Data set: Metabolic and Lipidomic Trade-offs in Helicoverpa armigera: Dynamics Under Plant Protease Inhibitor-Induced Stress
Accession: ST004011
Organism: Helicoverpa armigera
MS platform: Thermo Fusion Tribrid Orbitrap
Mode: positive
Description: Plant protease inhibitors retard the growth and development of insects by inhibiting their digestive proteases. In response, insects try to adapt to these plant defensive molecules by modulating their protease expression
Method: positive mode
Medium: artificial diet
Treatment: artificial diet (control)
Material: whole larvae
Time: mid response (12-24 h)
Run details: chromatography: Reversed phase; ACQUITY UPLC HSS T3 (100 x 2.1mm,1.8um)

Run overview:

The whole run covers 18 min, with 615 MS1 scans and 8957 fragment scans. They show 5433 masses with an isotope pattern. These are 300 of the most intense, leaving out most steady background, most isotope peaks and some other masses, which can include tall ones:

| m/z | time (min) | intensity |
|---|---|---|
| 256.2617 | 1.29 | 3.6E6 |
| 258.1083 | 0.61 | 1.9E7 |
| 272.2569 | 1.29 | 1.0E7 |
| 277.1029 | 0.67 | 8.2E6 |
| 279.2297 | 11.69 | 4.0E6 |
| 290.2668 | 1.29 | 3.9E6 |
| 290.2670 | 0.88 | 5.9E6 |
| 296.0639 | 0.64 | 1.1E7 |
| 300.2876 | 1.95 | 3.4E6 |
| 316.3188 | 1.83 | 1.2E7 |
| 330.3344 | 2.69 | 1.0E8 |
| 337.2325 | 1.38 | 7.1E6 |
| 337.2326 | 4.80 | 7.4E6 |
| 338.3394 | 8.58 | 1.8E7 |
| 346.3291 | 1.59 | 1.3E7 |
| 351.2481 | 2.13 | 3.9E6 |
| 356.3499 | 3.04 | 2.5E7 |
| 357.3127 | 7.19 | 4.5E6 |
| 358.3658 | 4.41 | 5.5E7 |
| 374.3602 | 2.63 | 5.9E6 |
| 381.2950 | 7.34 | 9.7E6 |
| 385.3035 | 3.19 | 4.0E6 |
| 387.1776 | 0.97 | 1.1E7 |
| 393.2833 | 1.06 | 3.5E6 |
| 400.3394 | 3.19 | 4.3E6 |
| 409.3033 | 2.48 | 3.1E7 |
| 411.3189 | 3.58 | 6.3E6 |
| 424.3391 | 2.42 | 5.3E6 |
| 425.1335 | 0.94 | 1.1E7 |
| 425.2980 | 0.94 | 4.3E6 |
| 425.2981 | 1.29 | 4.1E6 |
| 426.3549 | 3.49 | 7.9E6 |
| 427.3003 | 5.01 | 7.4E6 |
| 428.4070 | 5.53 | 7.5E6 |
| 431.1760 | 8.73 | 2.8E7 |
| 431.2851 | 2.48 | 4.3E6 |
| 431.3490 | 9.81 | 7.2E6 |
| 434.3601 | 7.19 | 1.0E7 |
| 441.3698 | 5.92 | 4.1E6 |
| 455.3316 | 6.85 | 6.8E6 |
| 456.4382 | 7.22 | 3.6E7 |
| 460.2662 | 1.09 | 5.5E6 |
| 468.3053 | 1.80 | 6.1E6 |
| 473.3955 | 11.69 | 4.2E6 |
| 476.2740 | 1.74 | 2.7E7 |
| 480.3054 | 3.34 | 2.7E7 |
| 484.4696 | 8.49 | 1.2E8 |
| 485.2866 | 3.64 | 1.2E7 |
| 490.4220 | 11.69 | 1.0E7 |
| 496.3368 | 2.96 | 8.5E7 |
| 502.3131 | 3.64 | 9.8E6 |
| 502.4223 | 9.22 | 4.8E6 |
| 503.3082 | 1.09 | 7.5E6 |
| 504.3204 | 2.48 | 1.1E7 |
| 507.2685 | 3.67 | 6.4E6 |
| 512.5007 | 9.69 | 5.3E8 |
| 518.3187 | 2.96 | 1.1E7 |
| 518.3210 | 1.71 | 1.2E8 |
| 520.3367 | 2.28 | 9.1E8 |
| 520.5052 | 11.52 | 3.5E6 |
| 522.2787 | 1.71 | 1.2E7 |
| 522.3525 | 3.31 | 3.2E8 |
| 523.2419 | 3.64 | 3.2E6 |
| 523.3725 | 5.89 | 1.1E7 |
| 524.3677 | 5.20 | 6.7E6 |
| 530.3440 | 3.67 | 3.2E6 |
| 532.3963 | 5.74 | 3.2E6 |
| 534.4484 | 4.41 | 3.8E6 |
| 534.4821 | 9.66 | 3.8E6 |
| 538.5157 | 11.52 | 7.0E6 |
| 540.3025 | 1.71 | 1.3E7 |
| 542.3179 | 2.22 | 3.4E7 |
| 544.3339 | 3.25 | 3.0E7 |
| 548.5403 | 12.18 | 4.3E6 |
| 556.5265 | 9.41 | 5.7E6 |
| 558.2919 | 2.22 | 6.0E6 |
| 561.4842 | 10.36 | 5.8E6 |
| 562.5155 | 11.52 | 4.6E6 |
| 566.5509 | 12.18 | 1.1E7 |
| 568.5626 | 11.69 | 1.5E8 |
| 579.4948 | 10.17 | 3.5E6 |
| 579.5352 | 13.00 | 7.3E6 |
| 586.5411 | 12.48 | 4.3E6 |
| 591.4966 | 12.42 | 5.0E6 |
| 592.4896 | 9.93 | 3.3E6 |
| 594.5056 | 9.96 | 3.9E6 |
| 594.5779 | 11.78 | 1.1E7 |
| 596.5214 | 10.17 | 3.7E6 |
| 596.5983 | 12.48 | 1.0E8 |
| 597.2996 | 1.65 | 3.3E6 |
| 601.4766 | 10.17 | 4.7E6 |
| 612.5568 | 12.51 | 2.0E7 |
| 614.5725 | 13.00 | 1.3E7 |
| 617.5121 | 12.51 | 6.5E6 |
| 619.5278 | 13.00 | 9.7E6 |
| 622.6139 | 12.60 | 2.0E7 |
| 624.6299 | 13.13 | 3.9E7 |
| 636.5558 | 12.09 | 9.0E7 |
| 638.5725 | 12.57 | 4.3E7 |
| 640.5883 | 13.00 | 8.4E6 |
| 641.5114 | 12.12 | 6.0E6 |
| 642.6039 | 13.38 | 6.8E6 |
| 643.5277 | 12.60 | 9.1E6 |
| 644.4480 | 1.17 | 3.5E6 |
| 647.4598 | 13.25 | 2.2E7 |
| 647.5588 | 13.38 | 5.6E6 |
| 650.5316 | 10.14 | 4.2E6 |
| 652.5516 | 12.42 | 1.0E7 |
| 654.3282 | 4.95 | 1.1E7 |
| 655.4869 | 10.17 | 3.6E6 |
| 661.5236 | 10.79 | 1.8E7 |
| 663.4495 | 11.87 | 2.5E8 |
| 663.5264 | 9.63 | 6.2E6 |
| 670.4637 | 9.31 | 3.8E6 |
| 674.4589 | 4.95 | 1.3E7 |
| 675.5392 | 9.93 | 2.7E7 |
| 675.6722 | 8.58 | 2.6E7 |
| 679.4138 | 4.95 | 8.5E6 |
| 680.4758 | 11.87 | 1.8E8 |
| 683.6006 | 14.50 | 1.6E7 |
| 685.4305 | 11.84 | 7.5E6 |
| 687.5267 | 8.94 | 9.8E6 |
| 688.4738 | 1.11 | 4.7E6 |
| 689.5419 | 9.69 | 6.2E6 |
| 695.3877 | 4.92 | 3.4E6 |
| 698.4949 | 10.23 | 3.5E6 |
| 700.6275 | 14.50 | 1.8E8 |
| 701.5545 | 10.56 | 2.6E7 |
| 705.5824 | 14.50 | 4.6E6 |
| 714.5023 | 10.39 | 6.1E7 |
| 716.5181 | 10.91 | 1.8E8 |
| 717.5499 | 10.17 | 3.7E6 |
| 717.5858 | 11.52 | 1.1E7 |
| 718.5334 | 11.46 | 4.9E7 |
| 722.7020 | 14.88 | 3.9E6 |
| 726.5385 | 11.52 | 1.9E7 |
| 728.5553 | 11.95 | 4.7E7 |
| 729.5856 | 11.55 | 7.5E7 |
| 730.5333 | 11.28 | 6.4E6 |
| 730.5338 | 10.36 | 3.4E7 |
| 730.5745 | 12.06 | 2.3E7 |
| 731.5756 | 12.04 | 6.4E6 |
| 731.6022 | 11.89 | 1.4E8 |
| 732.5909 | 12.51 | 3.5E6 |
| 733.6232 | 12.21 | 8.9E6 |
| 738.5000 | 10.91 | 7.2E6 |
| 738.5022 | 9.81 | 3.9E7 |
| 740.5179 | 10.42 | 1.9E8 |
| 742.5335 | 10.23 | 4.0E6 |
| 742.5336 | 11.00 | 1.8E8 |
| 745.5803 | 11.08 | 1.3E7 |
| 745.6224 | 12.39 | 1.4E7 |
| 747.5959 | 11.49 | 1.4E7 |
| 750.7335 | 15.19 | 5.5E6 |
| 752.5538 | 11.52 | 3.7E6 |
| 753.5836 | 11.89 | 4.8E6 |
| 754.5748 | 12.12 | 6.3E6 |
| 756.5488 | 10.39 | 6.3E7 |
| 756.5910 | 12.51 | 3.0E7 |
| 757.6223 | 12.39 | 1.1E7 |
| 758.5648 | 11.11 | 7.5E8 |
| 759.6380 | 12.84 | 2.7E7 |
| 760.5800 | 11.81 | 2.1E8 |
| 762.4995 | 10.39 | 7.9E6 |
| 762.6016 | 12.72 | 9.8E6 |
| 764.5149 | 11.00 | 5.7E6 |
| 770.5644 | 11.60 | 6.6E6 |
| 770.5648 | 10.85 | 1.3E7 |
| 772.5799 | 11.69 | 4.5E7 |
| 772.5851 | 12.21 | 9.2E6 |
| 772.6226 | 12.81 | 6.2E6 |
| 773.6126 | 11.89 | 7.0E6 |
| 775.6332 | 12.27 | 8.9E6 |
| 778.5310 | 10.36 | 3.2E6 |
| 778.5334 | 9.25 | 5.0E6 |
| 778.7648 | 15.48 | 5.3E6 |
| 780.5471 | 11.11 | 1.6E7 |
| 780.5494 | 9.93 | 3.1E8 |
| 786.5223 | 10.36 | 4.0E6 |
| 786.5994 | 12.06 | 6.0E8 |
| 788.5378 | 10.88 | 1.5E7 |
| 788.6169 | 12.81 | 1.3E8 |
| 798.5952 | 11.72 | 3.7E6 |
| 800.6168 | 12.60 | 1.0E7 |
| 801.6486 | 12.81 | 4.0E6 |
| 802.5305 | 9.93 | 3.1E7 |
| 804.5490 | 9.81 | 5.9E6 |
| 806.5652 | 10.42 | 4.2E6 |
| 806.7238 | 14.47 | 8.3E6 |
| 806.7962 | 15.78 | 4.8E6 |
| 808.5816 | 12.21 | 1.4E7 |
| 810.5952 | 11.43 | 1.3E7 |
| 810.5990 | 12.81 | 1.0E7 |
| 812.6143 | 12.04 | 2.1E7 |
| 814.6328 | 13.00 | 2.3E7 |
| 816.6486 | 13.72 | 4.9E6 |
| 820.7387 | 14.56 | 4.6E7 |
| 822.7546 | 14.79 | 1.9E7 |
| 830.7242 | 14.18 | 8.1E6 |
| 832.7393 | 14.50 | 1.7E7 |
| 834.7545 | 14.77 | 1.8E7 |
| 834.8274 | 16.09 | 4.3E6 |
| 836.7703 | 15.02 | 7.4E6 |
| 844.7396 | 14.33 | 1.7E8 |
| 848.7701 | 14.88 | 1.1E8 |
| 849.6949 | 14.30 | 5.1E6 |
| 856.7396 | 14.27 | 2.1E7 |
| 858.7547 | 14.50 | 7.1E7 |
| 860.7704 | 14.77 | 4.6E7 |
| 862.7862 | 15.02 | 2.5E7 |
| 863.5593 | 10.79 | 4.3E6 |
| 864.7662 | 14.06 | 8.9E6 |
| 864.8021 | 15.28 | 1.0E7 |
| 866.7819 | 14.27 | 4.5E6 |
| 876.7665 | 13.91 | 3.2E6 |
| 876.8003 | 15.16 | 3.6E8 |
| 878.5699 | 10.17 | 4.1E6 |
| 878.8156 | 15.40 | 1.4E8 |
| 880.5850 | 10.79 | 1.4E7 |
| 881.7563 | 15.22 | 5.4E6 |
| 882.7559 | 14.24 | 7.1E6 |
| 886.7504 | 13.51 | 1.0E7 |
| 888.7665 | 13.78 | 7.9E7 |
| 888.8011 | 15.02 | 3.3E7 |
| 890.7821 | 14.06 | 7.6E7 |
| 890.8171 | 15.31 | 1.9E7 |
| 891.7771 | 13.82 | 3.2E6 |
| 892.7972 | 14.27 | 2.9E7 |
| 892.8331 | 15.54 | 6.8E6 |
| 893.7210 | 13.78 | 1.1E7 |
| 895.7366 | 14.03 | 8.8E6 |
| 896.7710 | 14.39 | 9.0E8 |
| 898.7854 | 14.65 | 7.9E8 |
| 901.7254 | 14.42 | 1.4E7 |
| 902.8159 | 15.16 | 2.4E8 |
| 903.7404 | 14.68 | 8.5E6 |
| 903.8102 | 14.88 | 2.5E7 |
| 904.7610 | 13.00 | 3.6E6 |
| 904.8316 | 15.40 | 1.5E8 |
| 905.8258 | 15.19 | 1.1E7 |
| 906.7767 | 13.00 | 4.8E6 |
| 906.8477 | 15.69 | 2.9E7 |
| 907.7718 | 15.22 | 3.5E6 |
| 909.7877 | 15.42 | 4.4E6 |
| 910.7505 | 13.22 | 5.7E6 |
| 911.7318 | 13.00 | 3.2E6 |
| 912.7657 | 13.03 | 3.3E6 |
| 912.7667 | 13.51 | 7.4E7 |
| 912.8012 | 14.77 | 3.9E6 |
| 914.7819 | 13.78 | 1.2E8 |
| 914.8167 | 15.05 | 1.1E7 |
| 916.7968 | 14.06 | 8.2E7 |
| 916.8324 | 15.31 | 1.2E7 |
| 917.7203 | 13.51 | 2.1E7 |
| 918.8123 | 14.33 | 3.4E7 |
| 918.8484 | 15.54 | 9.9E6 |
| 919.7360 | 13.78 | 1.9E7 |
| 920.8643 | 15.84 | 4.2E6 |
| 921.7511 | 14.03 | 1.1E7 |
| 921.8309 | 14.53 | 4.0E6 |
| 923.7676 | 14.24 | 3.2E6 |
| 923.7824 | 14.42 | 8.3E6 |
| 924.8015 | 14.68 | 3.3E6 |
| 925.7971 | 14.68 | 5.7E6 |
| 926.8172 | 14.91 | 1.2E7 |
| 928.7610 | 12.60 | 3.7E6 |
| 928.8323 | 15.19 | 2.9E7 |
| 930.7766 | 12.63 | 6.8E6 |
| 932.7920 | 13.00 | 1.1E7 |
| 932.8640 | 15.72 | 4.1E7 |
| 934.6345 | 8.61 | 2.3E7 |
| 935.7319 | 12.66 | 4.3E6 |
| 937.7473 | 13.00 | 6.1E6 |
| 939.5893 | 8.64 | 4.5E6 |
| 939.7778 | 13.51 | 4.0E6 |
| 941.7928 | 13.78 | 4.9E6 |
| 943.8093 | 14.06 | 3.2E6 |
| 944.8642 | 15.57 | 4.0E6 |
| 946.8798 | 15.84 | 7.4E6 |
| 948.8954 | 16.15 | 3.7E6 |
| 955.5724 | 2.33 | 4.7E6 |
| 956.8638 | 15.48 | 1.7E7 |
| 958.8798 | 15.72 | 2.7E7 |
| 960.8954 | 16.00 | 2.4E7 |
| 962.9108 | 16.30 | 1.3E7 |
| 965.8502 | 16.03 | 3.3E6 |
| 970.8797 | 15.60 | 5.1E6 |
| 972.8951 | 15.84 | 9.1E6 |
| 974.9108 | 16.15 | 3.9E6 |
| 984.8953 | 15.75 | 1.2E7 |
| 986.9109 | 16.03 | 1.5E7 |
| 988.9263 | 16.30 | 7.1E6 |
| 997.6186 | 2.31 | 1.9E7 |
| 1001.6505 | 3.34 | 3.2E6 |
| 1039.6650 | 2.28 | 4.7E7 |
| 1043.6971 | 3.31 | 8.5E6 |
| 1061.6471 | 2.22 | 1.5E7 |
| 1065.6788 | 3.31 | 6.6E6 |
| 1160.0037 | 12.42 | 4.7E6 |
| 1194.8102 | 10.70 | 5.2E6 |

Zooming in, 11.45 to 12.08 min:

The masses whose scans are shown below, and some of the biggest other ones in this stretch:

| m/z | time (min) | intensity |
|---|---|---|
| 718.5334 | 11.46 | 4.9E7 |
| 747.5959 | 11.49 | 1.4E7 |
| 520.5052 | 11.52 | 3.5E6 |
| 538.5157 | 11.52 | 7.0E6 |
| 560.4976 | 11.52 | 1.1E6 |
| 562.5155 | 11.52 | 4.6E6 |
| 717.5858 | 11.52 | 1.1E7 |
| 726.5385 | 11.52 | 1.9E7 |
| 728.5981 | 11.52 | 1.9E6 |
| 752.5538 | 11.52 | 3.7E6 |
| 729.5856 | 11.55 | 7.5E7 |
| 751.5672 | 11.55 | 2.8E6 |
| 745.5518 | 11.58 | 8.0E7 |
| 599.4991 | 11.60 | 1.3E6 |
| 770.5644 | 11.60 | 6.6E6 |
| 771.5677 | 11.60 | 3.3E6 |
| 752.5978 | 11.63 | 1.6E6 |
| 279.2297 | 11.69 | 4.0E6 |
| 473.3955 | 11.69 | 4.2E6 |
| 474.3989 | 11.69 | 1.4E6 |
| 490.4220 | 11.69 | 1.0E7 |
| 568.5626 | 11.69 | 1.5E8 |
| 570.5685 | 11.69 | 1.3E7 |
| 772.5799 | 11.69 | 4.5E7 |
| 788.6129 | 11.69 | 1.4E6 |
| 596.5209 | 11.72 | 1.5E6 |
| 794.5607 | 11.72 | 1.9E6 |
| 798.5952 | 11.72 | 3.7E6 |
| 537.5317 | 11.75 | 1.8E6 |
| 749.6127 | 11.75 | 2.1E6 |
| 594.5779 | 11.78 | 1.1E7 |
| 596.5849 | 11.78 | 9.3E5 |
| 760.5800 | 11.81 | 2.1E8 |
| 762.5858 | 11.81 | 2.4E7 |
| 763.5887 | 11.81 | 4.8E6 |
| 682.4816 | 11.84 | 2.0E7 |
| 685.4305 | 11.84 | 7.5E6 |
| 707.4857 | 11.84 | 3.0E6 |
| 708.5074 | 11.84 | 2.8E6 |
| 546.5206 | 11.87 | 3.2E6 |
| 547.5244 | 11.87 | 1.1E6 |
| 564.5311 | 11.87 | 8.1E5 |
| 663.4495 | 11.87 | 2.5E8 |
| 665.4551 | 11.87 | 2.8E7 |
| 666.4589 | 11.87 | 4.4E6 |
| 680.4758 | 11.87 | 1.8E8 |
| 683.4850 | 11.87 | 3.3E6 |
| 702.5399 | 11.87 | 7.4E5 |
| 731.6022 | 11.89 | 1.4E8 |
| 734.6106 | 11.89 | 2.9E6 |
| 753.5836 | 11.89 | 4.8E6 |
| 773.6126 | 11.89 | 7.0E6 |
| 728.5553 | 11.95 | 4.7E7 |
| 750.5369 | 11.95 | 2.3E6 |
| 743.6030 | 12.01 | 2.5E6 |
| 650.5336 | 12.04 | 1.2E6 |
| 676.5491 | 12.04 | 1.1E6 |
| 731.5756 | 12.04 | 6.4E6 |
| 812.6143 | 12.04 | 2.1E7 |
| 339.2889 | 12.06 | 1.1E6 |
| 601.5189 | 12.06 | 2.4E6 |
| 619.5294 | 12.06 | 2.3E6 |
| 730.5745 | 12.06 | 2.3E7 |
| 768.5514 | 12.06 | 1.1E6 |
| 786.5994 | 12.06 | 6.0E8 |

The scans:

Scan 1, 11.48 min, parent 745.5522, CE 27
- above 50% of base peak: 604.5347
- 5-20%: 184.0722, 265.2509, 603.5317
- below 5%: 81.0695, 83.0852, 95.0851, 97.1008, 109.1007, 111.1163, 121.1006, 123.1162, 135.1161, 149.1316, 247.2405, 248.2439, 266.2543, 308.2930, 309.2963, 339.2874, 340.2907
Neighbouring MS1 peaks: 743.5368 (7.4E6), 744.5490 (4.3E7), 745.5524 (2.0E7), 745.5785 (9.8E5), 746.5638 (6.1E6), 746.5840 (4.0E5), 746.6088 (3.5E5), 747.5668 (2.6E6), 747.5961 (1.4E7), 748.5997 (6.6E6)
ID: Level 3: related to PE 34:2, with +CH3N (+29.0265 Da). So [M+H]+ of C40H77N2O8P. The formula is firmer than the structure.
Annotated peaks:
95.0851 C7H11+
97.1008 C7H13+
109.1007 C8H13+
111.1163 C8H15+
121.1006 C9H13+
123.1162 C9H15+
135.1161 C10H15+
149.1316 C11H17+
184.0722 C5H15NO4P+
265.2509 C18H33O+

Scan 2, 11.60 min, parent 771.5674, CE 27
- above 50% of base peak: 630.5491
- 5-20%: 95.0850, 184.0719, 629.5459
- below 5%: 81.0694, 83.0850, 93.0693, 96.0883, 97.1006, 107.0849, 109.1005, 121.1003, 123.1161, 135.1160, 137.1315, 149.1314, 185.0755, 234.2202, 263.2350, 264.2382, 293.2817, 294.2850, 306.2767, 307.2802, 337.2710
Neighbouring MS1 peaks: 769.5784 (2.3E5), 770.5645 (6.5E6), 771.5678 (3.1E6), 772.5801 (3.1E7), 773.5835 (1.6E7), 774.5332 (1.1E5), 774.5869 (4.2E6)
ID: Best ion formula, uncertain: C43H81NO8P+. Likely class: Glycerophospholipids. The selected precursor is its M+1 isotope peak.

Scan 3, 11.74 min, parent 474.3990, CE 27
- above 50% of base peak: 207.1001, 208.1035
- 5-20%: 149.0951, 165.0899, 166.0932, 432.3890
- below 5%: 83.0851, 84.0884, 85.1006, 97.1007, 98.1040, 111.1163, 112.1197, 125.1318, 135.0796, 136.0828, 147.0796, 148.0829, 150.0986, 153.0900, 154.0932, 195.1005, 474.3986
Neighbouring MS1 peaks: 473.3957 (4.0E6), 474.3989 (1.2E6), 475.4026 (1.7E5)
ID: Tentatively alpha-TOCHOPHERYL ACETATE, CC(=O)Oc1c(C)c(C)c2c(c1C)CCC(C)(CCCC(C)CCCC(C)CCCC(C)C)O2 or a related isomer (C31H52O3, [M+H]+). Likely class: Prenol lipids. The selected precursor is its M+1 isotope peak.

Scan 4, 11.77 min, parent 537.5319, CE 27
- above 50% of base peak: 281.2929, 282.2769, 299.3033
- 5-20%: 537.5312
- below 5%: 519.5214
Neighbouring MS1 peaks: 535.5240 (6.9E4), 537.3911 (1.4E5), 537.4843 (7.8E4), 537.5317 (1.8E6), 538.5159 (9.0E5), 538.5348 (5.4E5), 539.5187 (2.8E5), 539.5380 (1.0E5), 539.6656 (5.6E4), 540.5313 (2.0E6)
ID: [M+H]+ of C34H68N2O2; probably N-[2-(hexadecanoylamino)ethyl]hexadecanamide, CCCCCCCCCCCCCCCC(=O)NCCNC(=O)CCCCCCCCCCCCCCC or a near isomer. Likely class: Fatty Acyls.
Annotated peaks:
281.2929 C18H37N2+
282.2769 C18H36NO+
299.3033 C18H39N2O+
537.5312 precursor

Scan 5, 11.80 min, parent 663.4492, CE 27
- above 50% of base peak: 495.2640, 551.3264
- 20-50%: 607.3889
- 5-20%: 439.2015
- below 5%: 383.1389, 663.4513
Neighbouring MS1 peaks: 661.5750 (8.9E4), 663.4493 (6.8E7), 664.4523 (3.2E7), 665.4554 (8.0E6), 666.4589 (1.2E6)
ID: [M+H]+ of Tris(2,4-di-tert-butylphenyl)phosphate (C42H63O4P); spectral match. CC(C)(C)c1ccc(OP(=O)(Oc2ccc(C(C)(C)C)cc2C(C)(C)C)Oc2ccc(C(C)(C)C)cc2C(C)(C)C)c(C(C)(C)C)c1. Compound class: Organic acids and derivatives / Organic phosphoric acids and derivatives.
Annotated peaks:
383.1389 C22H24O4P+
439.2015 C26H32O4P+
495.2640 C30H40O4P+
551.3264 C34H48O4P+
607.3889 C38H56O4P+ (C4H8 lost)
663.4513 precursor

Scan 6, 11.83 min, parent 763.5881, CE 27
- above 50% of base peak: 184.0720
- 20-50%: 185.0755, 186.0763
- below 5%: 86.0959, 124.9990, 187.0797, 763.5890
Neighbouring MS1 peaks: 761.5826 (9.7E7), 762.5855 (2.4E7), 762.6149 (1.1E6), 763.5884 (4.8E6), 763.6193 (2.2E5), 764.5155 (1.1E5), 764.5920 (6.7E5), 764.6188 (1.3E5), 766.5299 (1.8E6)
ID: Best ion formula, uncertain: C41H84N2O8P+.
Annotated peaks:
184.0720 C5H15NO4P+
763.5890 precursor

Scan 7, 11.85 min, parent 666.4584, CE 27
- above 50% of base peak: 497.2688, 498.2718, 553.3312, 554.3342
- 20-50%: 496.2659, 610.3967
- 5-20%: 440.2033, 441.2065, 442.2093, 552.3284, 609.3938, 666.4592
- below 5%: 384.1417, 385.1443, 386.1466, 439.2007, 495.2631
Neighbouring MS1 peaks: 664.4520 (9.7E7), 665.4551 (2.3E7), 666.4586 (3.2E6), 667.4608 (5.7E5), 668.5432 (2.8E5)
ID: Neutral losses: C4H8 to 610.3967. Candidate ion formulas, none certain: C37H64NO9+, score 0.17. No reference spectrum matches.

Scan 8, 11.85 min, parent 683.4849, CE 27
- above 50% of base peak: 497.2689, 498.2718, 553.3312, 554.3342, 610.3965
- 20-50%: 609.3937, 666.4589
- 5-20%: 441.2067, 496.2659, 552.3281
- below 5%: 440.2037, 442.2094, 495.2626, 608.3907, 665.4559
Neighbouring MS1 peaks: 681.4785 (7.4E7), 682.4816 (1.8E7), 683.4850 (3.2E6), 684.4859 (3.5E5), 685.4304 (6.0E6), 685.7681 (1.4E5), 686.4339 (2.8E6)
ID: Neutral losses: NH3 to 666.4589. Candidate ion formulas, none certain: C37H67N2O9+, score 0.21. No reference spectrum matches.

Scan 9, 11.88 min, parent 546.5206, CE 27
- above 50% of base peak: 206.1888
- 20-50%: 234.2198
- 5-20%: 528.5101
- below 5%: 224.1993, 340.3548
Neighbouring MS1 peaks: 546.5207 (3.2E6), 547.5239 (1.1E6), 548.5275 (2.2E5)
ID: The ion is C36H68NO2+. Likely class: Fatty Acyls.
Annotated peaks:
206.1888 C14H24N+
234.2198 C16H28N+
528.5101 C36H66NO+ (H2O lost)

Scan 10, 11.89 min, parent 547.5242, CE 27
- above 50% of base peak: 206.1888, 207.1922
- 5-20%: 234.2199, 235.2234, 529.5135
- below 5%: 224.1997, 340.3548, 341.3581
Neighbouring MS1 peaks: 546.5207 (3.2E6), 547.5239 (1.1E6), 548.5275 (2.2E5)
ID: A weak lead: Cer 36:2;O2, C36H69NO3, [M+H-H2O]+. The selected precursor is its M+1 isotope peak.

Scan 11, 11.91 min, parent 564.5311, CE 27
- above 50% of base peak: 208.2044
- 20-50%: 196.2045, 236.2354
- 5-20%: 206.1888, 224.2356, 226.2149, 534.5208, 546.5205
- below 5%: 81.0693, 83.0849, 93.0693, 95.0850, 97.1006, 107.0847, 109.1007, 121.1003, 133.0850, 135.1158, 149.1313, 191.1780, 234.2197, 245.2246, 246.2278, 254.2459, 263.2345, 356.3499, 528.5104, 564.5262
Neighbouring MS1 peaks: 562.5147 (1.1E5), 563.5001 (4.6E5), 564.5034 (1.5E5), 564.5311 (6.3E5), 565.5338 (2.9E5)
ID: Probably Cer 36:2;O2, C36H69NO3, as [M+H]+.
Annotated peaks:
196.2045 C13H26N+
206.1888 C14H24N+
208.2044 C14H26N+
224.2356 C15H30N+
226.2149 C14H28NO+
236.2354 C16H30N+
534.5208 C35H68NO2+ (CH2O lost)
546.5205 C36H68NO2+ (H2O lost)
564.5262 precursor

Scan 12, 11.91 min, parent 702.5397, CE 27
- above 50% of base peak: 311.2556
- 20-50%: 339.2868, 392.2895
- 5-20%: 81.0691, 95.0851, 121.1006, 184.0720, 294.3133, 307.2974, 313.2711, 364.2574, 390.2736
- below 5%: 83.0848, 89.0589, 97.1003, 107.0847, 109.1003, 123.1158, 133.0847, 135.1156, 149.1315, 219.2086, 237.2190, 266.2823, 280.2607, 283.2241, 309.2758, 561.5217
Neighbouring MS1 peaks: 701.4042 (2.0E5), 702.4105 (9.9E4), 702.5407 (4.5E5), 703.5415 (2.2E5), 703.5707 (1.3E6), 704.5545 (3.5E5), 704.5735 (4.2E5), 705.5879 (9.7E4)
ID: The ion is C39H77NO7P+. Likely class: Glycerophospholipids.
Annotated peaks:
81.0691 C6H9+
95.0851 C7H11+
97.1003 C7H13+
121.1006 C9H13+
135.1156 C10H15+
184.0720 C5H15NO4P+
294.3133 C20H40N+
307.2974 C21H39O+
311.2556 C19H35O3+
313.2711 C19H37O3+
339.2868 C21H39O3+
390.2736 C20H41NO4P+
392.2895 C20H43NO4P+
561.5217 C37H69O3+

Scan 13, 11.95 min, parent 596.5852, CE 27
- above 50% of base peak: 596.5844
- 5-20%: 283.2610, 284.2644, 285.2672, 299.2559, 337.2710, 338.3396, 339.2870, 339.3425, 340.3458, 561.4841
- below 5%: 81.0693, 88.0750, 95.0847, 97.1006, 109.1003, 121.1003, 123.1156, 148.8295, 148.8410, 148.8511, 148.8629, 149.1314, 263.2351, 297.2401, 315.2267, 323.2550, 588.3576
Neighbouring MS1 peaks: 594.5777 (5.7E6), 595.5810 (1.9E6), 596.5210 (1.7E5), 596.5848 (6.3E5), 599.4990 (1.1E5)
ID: Best ion formula, uncertain: C38H76NO3+. The selected precursor is its M+2 isotope peak.

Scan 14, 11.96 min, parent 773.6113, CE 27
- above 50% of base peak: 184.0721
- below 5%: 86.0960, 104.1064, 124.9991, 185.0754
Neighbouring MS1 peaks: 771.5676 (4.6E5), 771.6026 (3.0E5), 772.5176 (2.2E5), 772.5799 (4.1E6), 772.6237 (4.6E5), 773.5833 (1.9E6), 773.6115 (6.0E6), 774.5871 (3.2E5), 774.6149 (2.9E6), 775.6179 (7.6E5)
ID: Probably SM 38:2;O3, C43H85N2O7P, as [M+H]+. This scan alone may not settle the call.
Annotated peaks:
184.0721 C5H15NO4P+

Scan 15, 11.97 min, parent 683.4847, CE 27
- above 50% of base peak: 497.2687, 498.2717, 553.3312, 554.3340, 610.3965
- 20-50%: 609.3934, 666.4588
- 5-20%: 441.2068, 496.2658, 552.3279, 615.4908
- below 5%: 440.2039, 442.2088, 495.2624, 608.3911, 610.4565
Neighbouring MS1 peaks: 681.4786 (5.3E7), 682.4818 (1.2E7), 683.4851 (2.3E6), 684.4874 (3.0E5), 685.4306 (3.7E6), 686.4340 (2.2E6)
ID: Neutral losses: NH3 to 666.4588. Candidate ion formulas, none certain: C37H67N2O9+, score 0.22. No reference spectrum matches.

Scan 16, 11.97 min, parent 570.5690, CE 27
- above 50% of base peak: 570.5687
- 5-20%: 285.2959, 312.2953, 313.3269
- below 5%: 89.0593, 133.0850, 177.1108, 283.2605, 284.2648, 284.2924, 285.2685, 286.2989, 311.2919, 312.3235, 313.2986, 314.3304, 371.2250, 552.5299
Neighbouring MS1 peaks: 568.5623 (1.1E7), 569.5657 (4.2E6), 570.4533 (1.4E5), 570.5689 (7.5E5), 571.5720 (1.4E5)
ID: Best ion formula, uncertain: C36H74NO3+. The selected precursor is its M+2 isotope peak.

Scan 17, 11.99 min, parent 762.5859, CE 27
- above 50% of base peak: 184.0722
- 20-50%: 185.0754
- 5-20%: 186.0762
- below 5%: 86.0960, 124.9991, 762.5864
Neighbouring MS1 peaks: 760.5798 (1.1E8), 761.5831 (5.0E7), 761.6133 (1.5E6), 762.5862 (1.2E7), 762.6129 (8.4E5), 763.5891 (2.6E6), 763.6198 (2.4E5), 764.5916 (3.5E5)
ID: Probably PC 34:1, C42H82NO8P, as [M+H]+. The selected precursor is its M+2 isotope peak.

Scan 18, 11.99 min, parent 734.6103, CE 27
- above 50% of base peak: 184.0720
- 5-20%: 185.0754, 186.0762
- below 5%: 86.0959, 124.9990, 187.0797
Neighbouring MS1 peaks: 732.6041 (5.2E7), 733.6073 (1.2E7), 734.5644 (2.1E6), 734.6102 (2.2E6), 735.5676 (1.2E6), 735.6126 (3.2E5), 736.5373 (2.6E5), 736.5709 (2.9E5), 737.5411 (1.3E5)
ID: Best ion formula, uncertain: C40H85N3O6P+. This ion alone may not settle the call.

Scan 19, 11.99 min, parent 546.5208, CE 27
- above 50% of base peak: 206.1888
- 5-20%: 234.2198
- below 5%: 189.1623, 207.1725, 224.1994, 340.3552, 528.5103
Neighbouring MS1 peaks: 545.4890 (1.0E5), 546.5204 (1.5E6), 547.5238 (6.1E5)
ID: Elutes with scan 11, and the two masses fit one molecule, C36H69NO3, as [M+H]+ there and [M+H-H2O]+ here. Probably Cer 36:2;O2, C36H69NO3, as [M+H-H2O]+.
Annotated peaks:
206.1888 C14H24N+
234.2198 C16H28N+
528.5103 C36H66NO+ (H2O lost)

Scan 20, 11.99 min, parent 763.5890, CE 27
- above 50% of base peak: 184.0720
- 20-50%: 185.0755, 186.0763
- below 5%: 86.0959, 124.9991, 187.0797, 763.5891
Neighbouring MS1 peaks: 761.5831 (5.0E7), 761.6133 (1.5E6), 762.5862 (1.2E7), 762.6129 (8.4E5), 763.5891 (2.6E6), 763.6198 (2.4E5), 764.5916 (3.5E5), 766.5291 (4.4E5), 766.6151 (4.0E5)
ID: Best ion formula, uncertain: C41H84N2O8P+.
Annotated peaks:
184.0720 C5H15NO4P+
763.5891 precursor

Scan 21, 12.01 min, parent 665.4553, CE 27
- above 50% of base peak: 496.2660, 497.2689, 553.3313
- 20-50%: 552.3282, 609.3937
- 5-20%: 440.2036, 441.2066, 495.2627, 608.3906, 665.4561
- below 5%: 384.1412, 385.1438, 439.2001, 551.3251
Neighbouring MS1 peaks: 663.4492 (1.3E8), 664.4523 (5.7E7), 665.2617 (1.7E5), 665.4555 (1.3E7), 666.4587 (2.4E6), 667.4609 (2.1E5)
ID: Best ion formula, uncertain: C42H64O4P+. The selected precursor is its M+2 isotope peak.

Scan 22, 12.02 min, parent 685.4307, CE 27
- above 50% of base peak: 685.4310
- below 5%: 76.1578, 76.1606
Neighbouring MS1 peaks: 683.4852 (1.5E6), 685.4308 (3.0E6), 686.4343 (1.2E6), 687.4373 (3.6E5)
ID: This mass peaks at the same time as that of scan 5, and the two masses fit one molecule, C42H63O4P, as [M+H]+ there and [M+Na]+ here. That would make the ion C42H63NaO4P+.

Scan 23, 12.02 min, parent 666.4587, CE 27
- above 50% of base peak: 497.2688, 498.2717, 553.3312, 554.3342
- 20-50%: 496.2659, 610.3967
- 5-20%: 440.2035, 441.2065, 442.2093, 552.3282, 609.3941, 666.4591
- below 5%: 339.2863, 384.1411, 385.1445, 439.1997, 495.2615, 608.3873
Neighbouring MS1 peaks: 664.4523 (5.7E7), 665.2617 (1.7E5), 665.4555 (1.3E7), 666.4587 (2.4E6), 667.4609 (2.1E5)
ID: Neutral losses: C4H8 to 610.3967. Candidate ion formulas, none certain: C37H64NO9+, score 0.14. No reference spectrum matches.

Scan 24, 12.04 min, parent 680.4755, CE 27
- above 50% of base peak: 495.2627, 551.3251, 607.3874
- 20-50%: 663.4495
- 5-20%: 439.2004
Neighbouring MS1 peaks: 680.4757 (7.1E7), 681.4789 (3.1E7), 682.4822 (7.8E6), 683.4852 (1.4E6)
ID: This mass peaks at the same time as that of scan 5, and the two masses fit one molecule, C42H63O4P, as [M+H]+ there and [M+NH4]+ here. [M+NH4]+ of C42H63O4P; probably Tris(2,4-di-tert-butylphenyl)phosphate, CC(C)(C)c1ccc(OP(=O)(Oc2ccc(C(C)(C)C)cc2C(C)(C)C)Oc2ccc(C(C)(C)C)cc2C(C)(C)C)c(C(C)(C)C)c1 or a near isomer. Likely class: Organic phosphoric acids and derivatives.
Possible structures for C42H63O4P [M+NH4]+ (probability):
0.35 Tris(2,4-di-tert-butylphenyl)phosphate, CC(C)(C)c1ccc(OP(=O)(Oc2ccc(C(C)(C)C)cc2C(C)(C)C)Oc2ccc(C(C)(C)C)cc2C(C)(C)C)c(C(C)(C)C)c1
0.04 tris(3,5-ditert-butylphenyl) phosphate, CC(C)(C)c1cc(OP(=O)(Oc2cc(C(C)(C)C)cc(C(C)(C)C)c2)Oc2cc(C(C)(C)C)cc(C(C)(C)C)c2)cc(C(C)(C)C)c1
0.61 something else
Annotated peaks:
439.2004 C26H32O4P+
495.2627 C30H40O4P+
551.3251 C34H48O4P+
607.3874 C38H56O4P+ (C4H11N lost)
663.4495 C42H64O4P+ (NH3 lost)

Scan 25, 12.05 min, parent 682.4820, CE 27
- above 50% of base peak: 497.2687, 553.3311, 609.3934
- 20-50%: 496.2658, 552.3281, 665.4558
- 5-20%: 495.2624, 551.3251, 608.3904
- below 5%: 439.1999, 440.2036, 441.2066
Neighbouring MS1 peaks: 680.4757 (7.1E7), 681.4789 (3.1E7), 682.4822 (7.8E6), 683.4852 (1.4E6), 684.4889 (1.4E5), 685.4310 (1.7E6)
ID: Best ion formula, uncertain: C42H67NO4P+. The selected precursor is its M+2 isotope peak.

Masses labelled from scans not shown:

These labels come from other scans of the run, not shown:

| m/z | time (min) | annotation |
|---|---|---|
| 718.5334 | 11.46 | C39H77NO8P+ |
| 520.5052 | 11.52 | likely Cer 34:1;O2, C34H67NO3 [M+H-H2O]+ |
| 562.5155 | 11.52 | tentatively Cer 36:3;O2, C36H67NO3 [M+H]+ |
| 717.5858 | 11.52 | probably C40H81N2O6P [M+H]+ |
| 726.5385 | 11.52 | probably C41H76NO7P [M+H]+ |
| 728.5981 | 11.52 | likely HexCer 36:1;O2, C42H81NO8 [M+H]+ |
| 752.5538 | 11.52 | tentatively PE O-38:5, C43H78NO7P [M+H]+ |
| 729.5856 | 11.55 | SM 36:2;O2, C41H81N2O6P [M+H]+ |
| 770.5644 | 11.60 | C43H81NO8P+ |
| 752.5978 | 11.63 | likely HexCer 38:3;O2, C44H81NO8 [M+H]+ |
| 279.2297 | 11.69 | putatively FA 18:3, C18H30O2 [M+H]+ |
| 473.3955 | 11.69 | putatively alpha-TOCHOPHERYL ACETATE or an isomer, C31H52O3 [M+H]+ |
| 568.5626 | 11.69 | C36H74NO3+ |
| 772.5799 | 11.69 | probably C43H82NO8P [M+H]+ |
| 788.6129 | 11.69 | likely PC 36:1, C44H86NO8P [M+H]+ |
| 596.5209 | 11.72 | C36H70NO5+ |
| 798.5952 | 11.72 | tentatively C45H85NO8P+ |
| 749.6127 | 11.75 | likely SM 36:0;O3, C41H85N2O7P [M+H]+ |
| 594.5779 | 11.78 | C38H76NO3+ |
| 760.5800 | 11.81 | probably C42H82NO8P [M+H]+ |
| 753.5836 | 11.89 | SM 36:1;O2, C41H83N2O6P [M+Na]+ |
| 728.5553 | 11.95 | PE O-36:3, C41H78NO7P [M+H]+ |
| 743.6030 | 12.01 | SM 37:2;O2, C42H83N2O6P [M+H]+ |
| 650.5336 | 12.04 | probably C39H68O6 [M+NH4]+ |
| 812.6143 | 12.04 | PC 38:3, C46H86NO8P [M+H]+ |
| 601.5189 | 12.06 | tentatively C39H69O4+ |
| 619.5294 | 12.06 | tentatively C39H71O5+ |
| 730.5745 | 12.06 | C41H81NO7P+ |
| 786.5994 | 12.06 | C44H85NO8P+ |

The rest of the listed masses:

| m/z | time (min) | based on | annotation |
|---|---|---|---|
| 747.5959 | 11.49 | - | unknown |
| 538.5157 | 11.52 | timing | probably [M+H]+ of the molecule that gives 520.5052 (likely Cer 34:1;O2) |
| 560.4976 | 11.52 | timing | probably [M+Na]+ of the molecule that gives 520.5052 (likely Cer 34:1;O2) |
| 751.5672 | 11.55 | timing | probably [M+Na]+ of the molecule that gives 729.5856 (SM 36:2;O2) |
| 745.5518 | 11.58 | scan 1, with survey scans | probably an isotope peak of 744.5490, and not the ion that its scan alone suggests |
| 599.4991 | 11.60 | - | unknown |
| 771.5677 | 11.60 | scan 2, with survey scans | probably an isotope peak of 770.5644 |
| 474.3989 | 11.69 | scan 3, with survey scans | probably an isotope peak of 473.3955 |
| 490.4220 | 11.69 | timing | probably [M+NH4]+ of the molecule that gives 473.3955 (putatively alpha-TOCHOPHERYL ACETATE or an isomer) |
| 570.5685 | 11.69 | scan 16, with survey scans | probably an isotope peak of 568.5626 |
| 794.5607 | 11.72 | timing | probably [M+Na]+ of the molecule that gives 772.5799 (C43H82NO8P) |
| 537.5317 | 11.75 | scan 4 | likely N-[2-(hexadecanoylamino)ethyl]hexadecanamide or an isomer, C34H68N2O2 [M+H]+, usually a lab contaminant |
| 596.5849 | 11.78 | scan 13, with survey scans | probably an isotope peak of 594.5779 |
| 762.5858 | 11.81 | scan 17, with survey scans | probably an isotope peak of 760.5800 |
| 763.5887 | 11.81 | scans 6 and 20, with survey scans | probably an isotope peak of 760.5800, and not the ion that its scan alone suggests |
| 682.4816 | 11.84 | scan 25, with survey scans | probably an isotope peak of 680.4758 |
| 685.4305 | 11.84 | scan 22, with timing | probably [M+Na]+ of the molecule that gives 663.4495 (putatively Tris(2,4-di-tert-butylphenyl)phosphate), usually a lab contaminant |
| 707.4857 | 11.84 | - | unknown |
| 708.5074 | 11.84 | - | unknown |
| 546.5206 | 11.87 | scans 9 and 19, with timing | probably [M+H-H2O]+ of the molecule that gives 564.5311 (likely Cer 36:2;O2) |
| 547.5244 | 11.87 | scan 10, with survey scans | probably an isotope peak of 546.5206 |
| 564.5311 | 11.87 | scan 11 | likely Cer 36:2;O2, C36H69NO3 [M+H]+ |
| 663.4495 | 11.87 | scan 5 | putatively Tris(2,4-di-tert-butylphenyl)phosphate, C42H63O4P [M+H]+, usually a lab contaminant |
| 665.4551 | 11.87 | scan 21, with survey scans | probably an isotope peak of 663.4495 |
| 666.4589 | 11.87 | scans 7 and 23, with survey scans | probably an isotope peak of 663.4495 |
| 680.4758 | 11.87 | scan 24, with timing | probably [M+NH4]+ of the molecule that gives 663.4495 (putatively Tris(2,4-di-tert-butylphenyl)phosphate), usually a lab contaminant |
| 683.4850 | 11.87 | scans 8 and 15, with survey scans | probably an isotope peak of 680.4758 |
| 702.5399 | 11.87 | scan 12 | C39H77NO7P+ |
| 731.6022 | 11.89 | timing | probably [M+H]+ of the molecule that gives 753.5836 (SM 36:1;O2) |
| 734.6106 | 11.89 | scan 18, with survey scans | probably an isotope peak of 731.6022, and not the ion that its scan alone suggests |
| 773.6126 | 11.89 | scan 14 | likely SM 38:2;O3, C43H85N2O7P [M+H]+ |
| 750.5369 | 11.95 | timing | probably [M+Na]+ of the molecule that gives 728.5553 (PE O-36:3) |
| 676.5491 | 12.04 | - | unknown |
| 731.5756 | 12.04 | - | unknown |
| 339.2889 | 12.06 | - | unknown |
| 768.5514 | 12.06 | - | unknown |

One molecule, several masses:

- At 11.52 min, 3 masses probably come from one molecule, likely Cer 34:1;O2 (C34H67NO3): 520.5052 [M+H-H2O]+, 538.5157 [M+H]+ and 560.4976 [M+Na]+.
- At 11.55 min, 2 masses probably come from one molecule, SM 36:2;O2 (C41H81N2O6P): 729.5856 [M+H]+ and 751.5672 [M+Na]+.
- At 11.69 min, 2 masses probably come from one molecule, putatively alpha-TOCHOPHERYL ACETATE or an isomer (C31H52O3): 473.3955 [M+H]+ and 490.4220 [M+NH4]+.
- At 11.69 min, 2 masses probably come from one molecule, C43H82NO8P: 772.5799 [M+H]+ and 794.5607 [M+Na]+.
- At 11.87 min, 3 masses probably come from one molecule, putatively Tris(2,4-di-tert-butylphenyl)phosphate (C42H63O4P), usually a lab contaminant: 663.4495 [M+H]+, 685.4305 [M+Na]+ and 680.4758 [M+NH4]+.
- At 11.87 min, 2 masses probably come from one molecule, likely Cer 36:2;O2 (C36H69NO3): 564.5311 [M+H]+ and 546.5206 [M+H-H2O]+.
- At 11.89 min, 2 masses probably come from one molecule, SM 36:1;O2 (C41H83N2O6P): 753.5836 [M+Na]+ and 731.6022 [M+H]+.
- At 11.95 min, 2 masses probably come from one molecule, PE O-36:3 (C41H78NO7P): 728.5553 [M+H]+ and 750.5369 [M+Na]+.